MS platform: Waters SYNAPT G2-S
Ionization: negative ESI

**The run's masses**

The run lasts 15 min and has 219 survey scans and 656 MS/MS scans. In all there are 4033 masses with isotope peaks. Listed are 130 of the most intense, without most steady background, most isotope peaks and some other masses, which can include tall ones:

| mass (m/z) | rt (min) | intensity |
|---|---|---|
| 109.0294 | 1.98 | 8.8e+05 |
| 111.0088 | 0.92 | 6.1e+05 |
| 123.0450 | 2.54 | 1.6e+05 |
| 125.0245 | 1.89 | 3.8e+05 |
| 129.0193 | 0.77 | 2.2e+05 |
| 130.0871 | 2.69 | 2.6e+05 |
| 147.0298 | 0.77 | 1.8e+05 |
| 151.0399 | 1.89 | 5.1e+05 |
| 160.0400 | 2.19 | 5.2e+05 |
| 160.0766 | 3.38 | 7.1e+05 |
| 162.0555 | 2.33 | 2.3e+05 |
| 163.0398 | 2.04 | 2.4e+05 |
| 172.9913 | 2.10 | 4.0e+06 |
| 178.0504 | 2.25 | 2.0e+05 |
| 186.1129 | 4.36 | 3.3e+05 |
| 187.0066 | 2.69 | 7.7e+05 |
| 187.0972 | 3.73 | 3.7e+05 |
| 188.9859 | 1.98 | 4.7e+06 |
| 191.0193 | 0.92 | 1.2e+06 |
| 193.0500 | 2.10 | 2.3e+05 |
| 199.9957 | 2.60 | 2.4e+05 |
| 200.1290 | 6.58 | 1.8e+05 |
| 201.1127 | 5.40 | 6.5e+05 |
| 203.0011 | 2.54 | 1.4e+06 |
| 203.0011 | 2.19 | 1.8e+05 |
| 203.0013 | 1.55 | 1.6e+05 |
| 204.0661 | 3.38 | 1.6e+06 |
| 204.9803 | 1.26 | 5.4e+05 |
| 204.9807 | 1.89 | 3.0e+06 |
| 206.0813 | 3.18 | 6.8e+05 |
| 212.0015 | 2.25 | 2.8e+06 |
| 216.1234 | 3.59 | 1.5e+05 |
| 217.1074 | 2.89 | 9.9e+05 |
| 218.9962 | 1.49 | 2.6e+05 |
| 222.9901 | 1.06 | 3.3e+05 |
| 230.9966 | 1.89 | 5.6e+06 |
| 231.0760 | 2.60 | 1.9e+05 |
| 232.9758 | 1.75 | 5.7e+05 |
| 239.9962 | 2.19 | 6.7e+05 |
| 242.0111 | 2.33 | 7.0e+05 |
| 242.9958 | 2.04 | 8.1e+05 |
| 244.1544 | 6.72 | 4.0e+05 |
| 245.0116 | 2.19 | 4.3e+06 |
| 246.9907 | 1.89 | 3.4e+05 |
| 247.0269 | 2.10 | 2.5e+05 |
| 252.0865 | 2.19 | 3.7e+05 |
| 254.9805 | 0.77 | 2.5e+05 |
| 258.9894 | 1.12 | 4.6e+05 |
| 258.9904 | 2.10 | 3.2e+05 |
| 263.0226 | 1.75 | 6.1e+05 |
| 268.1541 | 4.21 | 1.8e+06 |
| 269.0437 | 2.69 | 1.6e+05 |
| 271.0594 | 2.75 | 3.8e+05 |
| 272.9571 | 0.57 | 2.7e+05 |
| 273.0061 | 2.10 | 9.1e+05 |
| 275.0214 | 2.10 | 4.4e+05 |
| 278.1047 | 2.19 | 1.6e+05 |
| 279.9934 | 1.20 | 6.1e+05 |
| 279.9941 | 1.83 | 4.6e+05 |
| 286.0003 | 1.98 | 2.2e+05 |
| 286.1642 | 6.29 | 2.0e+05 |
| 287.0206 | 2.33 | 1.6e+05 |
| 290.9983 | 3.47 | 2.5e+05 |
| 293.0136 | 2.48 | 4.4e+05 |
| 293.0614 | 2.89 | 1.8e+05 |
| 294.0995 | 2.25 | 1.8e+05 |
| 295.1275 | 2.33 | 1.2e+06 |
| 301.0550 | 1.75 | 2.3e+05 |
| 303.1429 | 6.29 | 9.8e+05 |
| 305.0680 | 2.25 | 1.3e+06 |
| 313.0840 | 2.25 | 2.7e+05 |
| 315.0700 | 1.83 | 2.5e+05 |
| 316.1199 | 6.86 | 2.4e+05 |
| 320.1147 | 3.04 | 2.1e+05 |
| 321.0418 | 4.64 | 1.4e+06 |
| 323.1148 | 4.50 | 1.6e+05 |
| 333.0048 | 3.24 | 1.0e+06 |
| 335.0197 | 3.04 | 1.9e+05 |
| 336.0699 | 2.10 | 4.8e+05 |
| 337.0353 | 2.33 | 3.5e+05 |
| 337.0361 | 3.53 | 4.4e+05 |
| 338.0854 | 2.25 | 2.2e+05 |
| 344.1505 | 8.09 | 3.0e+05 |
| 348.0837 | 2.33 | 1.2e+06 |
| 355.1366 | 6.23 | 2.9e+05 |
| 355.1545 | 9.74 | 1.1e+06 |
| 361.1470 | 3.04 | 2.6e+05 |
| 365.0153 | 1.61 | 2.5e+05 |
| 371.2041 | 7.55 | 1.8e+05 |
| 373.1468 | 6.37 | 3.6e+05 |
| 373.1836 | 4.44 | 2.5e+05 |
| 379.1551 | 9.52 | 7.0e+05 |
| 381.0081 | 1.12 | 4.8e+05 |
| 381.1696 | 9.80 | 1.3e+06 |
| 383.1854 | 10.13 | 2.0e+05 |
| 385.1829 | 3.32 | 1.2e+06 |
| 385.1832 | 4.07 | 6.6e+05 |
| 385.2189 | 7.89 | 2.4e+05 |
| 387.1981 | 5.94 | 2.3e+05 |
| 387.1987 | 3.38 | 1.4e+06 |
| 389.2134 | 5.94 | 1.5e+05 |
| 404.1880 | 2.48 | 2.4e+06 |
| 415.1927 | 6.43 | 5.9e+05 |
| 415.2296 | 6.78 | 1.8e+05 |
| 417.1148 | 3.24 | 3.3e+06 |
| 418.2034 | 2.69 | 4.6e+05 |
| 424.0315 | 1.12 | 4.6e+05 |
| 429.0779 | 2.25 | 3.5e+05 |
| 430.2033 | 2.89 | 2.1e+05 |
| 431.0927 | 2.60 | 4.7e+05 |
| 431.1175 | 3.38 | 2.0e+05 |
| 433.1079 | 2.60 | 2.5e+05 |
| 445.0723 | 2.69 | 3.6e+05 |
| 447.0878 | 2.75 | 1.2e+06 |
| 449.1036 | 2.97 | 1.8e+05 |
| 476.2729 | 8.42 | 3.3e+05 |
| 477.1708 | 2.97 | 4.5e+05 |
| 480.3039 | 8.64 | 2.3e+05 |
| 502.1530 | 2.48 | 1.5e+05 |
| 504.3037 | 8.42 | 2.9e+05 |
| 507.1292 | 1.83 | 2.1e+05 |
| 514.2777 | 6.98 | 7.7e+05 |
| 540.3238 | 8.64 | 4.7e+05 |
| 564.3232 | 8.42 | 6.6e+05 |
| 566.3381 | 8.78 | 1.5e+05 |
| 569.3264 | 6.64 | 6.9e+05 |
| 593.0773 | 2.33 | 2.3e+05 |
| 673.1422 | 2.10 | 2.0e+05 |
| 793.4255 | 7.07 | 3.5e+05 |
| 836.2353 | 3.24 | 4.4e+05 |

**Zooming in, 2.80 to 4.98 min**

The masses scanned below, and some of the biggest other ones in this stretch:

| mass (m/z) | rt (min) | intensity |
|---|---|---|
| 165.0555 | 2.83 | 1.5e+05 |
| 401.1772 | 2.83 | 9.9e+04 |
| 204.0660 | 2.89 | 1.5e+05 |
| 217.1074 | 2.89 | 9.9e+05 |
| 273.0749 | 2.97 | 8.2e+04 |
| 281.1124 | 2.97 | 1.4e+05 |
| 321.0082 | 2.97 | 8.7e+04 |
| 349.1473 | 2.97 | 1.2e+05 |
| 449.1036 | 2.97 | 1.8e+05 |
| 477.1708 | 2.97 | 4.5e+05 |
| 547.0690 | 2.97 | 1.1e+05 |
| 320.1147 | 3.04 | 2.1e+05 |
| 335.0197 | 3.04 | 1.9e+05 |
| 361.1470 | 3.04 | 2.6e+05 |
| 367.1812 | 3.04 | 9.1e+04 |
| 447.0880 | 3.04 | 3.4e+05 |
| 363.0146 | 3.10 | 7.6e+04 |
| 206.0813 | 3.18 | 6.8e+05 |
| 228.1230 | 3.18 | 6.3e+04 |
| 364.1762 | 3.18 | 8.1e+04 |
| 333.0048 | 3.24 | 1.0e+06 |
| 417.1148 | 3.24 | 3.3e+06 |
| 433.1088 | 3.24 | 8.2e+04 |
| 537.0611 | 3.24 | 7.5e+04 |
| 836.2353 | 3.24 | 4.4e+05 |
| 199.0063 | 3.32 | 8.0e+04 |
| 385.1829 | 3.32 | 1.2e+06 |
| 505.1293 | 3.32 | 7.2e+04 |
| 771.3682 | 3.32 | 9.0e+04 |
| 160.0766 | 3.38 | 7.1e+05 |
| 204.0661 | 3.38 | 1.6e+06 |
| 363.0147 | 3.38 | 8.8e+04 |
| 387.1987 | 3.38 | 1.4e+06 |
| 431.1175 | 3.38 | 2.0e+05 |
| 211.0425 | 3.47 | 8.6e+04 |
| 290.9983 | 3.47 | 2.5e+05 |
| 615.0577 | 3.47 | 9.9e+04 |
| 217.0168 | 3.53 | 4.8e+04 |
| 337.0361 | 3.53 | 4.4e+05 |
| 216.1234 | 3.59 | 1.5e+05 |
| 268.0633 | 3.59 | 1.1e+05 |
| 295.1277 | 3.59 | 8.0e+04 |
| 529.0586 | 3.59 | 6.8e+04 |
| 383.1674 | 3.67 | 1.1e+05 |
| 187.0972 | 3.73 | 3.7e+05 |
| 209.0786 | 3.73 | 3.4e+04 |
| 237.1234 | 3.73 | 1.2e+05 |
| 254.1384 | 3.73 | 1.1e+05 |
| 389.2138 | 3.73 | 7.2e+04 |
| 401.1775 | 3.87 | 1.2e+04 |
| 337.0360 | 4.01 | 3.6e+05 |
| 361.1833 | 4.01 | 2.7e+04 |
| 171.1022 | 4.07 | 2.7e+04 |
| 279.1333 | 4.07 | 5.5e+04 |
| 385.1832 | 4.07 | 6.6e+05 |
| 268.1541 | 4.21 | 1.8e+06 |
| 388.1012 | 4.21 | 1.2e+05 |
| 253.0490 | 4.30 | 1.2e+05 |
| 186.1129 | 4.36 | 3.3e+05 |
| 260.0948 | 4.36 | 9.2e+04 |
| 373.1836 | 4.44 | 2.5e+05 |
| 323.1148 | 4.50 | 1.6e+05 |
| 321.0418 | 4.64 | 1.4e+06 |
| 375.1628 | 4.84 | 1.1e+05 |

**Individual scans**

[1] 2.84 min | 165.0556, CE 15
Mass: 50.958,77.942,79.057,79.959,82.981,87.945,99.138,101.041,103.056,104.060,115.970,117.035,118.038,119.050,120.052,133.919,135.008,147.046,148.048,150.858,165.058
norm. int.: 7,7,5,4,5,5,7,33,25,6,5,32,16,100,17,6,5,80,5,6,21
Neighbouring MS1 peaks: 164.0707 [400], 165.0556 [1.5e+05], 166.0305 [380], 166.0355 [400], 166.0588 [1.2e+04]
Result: Composition C9H9O3-; not identified further.
Peak formulas, by exact mass:
  101.041 C8H5-
  103.056 C8H7-
  117.035 C8H5O-
  119.050 C8H7O-
  147.046 C9H7O2-
  165.058 precursor

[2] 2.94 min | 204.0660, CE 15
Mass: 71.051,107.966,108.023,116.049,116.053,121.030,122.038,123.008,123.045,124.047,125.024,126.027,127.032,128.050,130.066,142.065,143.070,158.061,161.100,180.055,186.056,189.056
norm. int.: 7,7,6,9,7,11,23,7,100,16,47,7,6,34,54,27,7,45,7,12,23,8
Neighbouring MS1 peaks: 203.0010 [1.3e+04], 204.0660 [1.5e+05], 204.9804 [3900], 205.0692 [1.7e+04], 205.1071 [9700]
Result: Composition C11H10NO3-; not identified further.
Peak formulas, by exact mass:
  121.030 C7H5O2-
  123.045 C7H7O2-
  125.024 C6H5O3-
  128.050 C9H6N-
  130.066 C9H8N-
  142.065 C10H8N-
  158.061 C10H8NO-
  186.056 C11H8NO2-

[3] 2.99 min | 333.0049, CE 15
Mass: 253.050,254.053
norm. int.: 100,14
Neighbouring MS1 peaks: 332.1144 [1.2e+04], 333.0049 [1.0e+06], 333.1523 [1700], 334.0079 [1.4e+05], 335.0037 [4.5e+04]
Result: C15H9O7S-; most likely C15H10O7S as [M-H]-. No structure assigned.
Peak formulas, by exact mass:
  253.050 C15H9O4-

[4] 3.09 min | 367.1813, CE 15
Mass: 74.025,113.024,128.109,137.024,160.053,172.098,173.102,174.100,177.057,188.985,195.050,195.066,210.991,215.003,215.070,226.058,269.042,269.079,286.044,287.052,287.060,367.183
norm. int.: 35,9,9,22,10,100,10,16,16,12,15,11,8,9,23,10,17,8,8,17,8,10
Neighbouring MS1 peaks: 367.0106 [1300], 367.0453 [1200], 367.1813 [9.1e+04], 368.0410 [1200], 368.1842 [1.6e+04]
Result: Ranked ion formulas (unconfirmed): C17H27N4O3S-, score 0.16. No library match.

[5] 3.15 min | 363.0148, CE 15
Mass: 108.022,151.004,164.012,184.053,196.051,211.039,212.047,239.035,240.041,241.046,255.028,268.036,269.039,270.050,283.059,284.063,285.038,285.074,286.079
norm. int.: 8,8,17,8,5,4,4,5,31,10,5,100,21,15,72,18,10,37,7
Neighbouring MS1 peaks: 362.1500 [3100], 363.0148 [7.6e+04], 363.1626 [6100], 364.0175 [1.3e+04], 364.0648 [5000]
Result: Composition C16H11O8S-; not identified further. This scan alone may not settle the call.

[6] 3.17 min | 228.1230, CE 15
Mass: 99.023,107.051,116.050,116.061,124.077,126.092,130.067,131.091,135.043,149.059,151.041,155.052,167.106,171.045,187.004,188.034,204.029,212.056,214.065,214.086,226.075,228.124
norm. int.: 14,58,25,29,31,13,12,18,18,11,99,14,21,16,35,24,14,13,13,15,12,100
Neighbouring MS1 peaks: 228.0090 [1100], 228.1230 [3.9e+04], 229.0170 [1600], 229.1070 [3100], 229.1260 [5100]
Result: Formula: undetermined. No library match.

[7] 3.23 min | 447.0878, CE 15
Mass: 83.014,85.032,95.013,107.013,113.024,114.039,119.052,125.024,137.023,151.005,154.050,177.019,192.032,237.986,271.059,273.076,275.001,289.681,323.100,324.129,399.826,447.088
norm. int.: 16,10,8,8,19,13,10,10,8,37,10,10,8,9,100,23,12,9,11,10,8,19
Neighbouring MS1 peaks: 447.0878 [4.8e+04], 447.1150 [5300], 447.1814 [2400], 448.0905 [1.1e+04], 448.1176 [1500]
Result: Precursor loses C6H8O6 to 271.059. Ranked ion formulas (unconfirmed): C20H19N2O8S-, score 0.08. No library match.

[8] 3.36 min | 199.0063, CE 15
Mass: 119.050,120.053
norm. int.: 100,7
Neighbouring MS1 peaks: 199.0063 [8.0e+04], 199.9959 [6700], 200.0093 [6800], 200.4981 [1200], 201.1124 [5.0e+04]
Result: C8H7O4S-; most likely C8H8O4S as [M-H]-. No structure assigned.
Chance of each structure for C8H8O4S [M-H]-:
  4-vinylphenol sulfate, C=Cc1ccc(OS(=O)(=O)O)cc1 0.11
  something else 0.89
Peak formulas, by exact mass:
  119.050 C8H7O-

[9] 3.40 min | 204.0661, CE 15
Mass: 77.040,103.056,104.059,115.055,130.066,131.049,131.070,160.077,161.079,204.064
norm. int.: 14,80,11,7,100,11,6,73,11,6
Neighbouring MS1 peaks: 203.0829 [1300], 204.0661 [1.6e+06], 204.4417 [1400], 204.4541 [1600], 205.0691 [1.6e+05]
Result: Composition C11H10NO3-; not identified further.
Peak formulas, by exact mass:
  77.040 C6H5-
  103.056 C8H7-
  115.055 C9H7-
  130.066 C9H8N-
  131.049 C9H7O-
  160.077 C10H10NO-

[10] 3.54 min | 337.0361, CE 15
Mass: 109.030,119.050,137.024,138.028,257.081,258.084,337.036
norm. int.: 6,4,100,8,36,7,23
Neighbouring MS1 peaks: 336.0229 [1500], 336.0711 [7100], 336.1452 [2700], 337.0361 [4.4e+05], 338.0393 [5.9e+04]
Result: C15H13O7S-; most likely C15H14O7S as [M-H]-. No structure assigned.
Peak formulas, by exact mass:
  109.030 C6H5O2-
  119.050 C8H7O-
  137.024 C7H5O3-
  257.081 C15H13O4-
  337.036 precursor

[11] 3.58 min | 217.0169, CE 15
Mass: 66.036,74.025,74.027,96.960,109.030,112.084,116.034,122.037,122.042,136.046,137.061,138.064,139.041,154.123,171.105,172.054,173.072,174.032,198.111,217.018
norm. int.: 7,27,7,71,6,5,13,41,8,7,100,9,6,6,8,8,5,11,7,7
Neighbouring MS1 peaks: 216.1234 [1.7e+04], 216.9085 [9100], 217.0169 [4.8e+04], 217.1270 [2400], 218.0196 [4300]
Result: Precursor loses SO3 to 137.061. Ranked ion formulas (unconfirmed): C8H9O5S-, score 0.62. If right, neutral C8H10O5S, [M-H]-. If C8H9O5S-: fragments: 139.041 C7H7O3-, 137.061 C8H9O2-, 109.030 C6H5O2-, 96.960 HO4S-. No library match.

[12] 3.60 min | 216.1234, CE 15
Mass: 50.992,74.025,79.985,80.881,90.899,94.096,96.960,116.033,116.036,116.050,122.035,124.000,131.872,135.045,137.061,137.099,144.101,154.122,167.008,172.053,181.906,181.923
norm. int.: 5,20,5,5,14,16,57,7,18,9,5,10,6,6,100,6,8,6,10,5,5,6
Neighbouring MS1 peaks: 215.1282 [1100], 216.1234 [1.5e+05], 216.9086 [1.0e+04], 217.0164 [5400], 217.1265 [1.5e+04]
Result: Formula: undetermined. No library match.

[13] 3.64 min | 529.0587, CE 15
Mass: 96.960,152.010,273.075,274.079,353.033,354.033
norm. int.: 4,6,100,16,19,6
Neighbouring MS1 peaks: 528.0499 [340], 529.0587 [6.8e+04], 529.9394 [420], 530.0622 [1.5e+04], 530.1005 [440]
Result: Ranked ion formulas (unconfirmed): C19H17N2O16-, score 0.08. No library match.

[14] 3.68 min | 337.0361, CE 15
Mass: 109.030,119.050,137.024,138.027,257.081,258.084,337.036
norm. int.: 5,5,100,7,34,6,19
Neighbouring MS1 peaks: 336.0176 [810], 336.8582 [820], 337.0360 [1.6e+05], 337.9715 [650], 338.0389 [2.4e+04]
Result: C15H13O7S-; most likely C15H14O7S as [M-H]-. No structure assigned.
Peak formulas, by exact mass:
  109.030 C6H5O2-
  119.050 C8H7O-
  137.024 C7H5O3-
  257.081 C15H13O4-
  337.036 precursor

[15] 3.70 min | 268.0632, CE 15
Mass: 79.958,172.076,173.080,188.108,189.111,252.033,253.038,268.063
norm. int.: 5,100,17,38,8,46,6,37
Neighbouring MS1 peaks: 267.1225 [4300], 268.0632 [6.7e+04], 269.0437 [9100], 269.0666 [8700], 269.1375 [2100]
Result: C12H14NO4S-; most likely C12H15NO4S as [M-H]-. No structure assigned.
Peak formulas, by exact mass:
  172.076 C11H10NO-
  188.108 C12H14NO-
  252.033 C11H10NO4S-
  268.063 precursor

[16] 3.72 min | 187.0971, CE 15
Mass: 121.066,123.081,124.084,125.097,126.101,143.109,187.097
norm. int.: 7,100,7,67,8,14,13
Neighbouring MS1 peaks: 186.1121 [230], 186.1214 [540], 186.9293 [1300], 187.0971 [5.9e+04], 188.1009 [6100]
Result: [M-H]- of C9H16O4. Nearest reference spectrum Azelaic acid, C(CCCCCC(=O)O)CC(=O)O; the fit is partial, so an isomer is as likely. Shorthand FA 9:1;O2.
Peak formulas, by exact mass:
  123.081 C8H11O-
  125.097 C8H13O-
  143.109 C8H15O2-
  187.097 precursor

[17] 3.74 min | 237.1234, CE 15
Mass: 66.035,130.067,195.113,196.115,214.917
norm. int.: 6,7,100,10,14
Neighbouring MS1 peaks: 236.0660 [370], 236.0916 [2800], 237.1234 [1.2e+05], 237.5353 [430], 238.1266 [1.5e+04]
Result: Precursor loses C2H2O to 195.113. Ranked ion formulas (unconfirmed): C12H17N2O3-, score 0.43. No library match.

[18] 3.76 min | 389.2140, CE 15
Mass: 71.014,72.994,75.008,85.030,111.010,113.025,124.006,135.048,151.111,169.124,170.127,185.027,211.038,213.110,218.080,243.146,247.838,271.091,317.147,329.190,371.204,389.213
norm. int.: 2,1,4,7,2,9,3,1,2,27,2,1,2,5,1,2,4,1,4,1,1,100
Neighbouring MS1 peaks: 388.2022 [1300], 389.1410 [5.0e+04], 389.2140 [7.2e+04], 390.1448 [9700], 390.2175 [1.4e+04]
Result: Formula: undetermined. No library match.

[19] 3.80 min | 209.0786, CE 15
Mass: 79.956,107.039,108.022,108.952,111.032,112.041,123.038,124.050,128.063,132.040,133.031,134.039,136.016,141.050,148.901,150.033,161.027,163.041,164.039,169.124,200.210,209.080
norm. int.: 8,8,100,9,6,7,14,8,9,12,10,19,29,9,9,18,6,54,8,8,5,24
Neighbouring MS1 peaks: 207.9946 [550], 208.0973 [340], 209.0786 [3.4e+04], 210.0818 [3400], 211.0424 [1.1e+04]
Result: Appears at about the same time as scan 16, and the two masses fit one molecule, C9H16O4, as [M-H]- there and [M+Na-2H]- here. The ion is then C9H14NaO4-.

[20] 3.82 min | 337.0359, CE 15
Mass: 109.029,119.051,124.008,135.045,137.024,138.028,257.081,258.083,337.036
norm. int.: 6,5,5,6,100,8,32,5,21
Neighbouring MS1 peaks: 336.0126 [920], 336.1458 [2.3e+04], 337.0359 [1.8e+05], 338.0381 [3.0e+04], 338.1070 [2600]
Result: C15H13O7S-; most likely C15H14O7S as [M-H]-. No structure assigned.
Peak formulas, by exact mass:
  109.029 C6H5O2-
  119.051 C8H7O-
  135.045 C8H7O2-
  137.024 C7H5O3-
  257.081 C15H13O4-
  337.036 precursor

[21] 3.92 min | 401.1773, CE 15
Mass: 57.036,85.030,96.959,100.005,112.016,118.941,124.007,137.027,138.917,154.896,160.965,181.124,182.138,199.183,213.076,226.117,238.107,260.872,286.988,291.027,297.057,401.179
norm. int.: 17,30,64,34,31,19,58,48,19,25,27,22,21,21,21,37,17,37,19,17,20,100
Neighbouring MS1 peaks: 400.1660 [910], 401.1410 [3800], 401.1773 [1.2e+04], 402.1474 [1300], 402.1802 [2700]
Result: Formula: undetermined. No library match.

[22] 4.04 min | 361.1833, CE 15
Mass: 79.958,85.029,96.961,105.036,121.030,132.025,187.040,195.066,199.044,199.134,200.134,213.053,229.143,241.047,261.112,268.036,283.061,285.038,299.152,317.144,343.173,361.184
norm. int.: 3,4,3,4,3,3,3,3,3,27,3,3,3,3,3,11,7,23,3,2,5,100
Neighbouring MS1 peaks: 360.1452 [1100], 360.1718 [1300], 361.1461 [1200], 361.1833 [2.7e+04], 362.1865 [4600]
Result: Precursor loses H2O to 343.173, C5H8O4 to 229.143. Formula: undetermined. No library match.

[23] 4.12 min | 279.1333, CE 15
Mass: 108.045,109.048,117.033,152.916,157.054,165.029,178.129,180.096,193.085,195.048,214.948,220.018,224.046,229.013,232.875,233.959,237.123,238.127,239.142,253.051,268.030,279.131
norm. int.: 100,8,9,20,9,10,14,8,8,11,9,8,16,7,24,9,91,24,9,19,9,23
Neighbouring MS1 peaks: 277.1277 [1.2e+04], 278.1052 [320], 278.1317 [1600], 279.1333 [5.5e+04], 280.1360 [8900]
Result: Precursor loses C2H2O to 237.123. Ranked ion formulas (unconfirmed): C14H19N2O4-, score 0.11. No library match.

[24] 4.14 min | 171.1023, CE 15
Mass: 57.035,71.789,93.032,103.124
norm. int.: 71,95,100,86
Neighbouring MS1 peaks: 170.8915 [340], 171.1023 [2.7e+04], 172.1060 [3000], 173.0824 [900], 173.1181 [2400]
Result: Best ion formula, uncertain: C9H15O3-. Some main peaks are unassigned, so the spectrum may be mixed.

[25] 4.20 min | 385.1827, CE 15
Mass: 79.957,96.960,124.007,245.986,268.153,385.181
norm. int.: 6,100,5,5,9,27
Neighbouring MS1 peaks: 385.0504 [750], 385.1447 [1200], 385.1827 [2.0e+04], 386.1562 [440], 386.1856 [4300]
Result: Ranked ion formulas (unconfirmed): C18H29N2O5S-, score 0.11. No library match.

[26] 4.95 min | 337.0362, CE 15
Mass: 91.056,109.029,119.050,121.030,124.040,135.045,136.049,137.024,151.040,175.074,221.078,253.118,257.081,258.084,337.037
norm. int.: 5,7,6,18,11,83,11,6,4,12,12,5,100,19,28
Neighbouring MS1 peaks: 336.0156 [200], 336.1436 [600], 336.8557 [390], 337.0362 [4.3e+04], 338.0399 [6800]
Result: C15H13O7S-; most likely C15H14O7S as [M-H]-. No structure assigned.
Peak formulas, by exact mass:
  91.056 C7H7-
  109.029 C6H5O2-
  119.050 C8H7O-
  121.030 C7H5O2-
  135.045 C8H7O2-
  137.024 C7H5O3-
  151.040 C8H7O3-
  257.081 C15H13O4-
  337.037 precursor

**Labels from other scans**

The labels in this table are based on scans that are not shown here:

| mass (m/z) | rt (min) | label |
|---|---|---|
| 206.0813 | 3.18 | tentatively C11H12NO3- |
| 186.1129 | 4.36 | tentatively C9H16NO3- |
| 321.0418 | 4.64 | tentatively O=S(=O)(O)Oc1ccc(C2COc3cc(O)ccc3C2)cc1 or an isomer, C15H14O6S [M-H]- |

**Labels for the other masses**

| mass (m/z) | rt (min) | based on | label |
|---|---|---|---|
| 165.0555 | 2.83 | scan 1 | C9H9O3- |
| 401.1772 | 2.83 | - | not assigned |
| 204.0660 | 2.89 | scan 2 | C11H10NO3- |
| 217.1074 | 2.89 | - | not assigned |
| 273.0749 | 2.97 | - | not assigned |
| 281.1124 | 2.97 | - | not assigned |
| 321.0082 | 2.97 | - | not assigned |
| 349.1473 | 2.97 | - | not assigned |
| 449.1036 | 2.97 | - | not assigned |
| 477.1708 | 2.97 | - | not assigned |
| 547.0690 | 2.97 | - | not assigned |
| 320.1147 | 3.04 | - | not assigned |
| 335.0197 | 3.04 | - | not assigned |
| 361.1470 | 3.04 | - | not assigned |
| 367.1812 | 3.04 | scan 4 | not assigned |
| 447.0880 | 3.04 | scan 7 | not assigned |
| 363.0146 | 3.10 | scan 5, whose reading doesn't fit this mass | not assigned |
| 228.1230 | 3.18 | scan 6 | not assigned |
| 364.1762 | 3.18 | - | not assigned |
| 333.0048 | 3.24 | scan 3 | probably C15H10O7S [M-H]- |
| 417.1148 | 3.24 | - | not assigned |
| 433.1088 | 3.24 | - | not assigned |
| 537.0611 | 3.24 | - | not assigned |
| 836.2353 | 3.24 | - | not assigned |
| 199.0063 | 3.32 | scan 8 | probably C8H8O4S [M-H]- |
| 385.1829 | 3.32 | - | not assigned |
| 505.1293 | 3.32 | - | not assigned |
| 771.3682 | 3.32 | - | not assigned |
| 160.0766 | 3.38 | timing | probably an in-source fragment of the molecule that gives 204.0661 (C11H10NO3-) |
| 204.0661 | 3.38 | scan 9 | C11H10NO3- |
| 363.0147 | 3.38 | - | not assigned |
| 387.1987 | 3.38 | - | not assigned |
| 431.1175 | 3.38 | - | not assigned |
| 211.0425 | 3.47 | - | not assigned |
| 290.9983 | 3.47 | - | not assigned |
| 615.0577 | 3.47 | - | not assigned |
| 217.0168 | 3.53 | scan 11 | not assigned |
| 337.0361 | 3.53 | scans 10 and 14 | probably C15H14O7S [M-H]- |
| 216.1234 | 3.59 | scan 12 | not assigned |
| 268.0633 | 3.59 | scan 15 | probably C12H15NO4S [M-H]- |
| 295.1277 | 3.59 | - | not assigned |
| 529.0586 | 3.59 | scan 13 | not assigned |
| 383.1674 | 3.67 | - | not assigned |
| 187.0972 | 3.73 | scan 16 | tentatively Azelaic acid or an isomer, C9H16O4 [M-H]- |
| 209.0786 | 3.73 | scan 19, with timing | probably [M+Na-2H]- of the molecule that gives 187.0972 (tentatively Azelaic acid or an isomer) |
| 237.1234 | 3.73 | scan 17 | not assigned |
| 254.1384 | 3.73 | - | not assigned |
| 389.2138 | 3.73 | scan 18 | not assigned |
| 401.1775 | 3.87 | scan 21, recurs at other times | not assigned (perhaps background, or a peak's tail) |
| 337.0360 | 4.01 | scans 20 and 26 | probably C15H14O7S [M-H]- |
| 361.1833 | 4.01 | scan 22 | not assigned |
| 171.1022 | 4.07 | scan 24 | tentatively C9H15O3- (the spectrum may be mixed) |
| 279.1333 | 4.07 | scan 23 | not assigned |
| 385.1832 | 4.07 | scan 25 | not assigned |
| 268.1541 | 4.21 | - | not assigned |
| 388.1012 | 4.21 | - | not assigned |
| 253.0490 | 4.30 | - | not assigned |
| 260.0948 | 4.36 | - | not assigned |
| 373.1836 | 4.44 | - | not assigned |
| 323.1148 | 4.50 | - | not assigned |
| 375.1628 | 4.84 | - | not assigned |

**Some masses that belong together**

- At 3.73 min, 2 masses probably come from one molecule, tentatively Azelaic acid or an isomer (C9H16O4): 187.0972 [M-H]- and 209.0786 [M+Na-2H]-.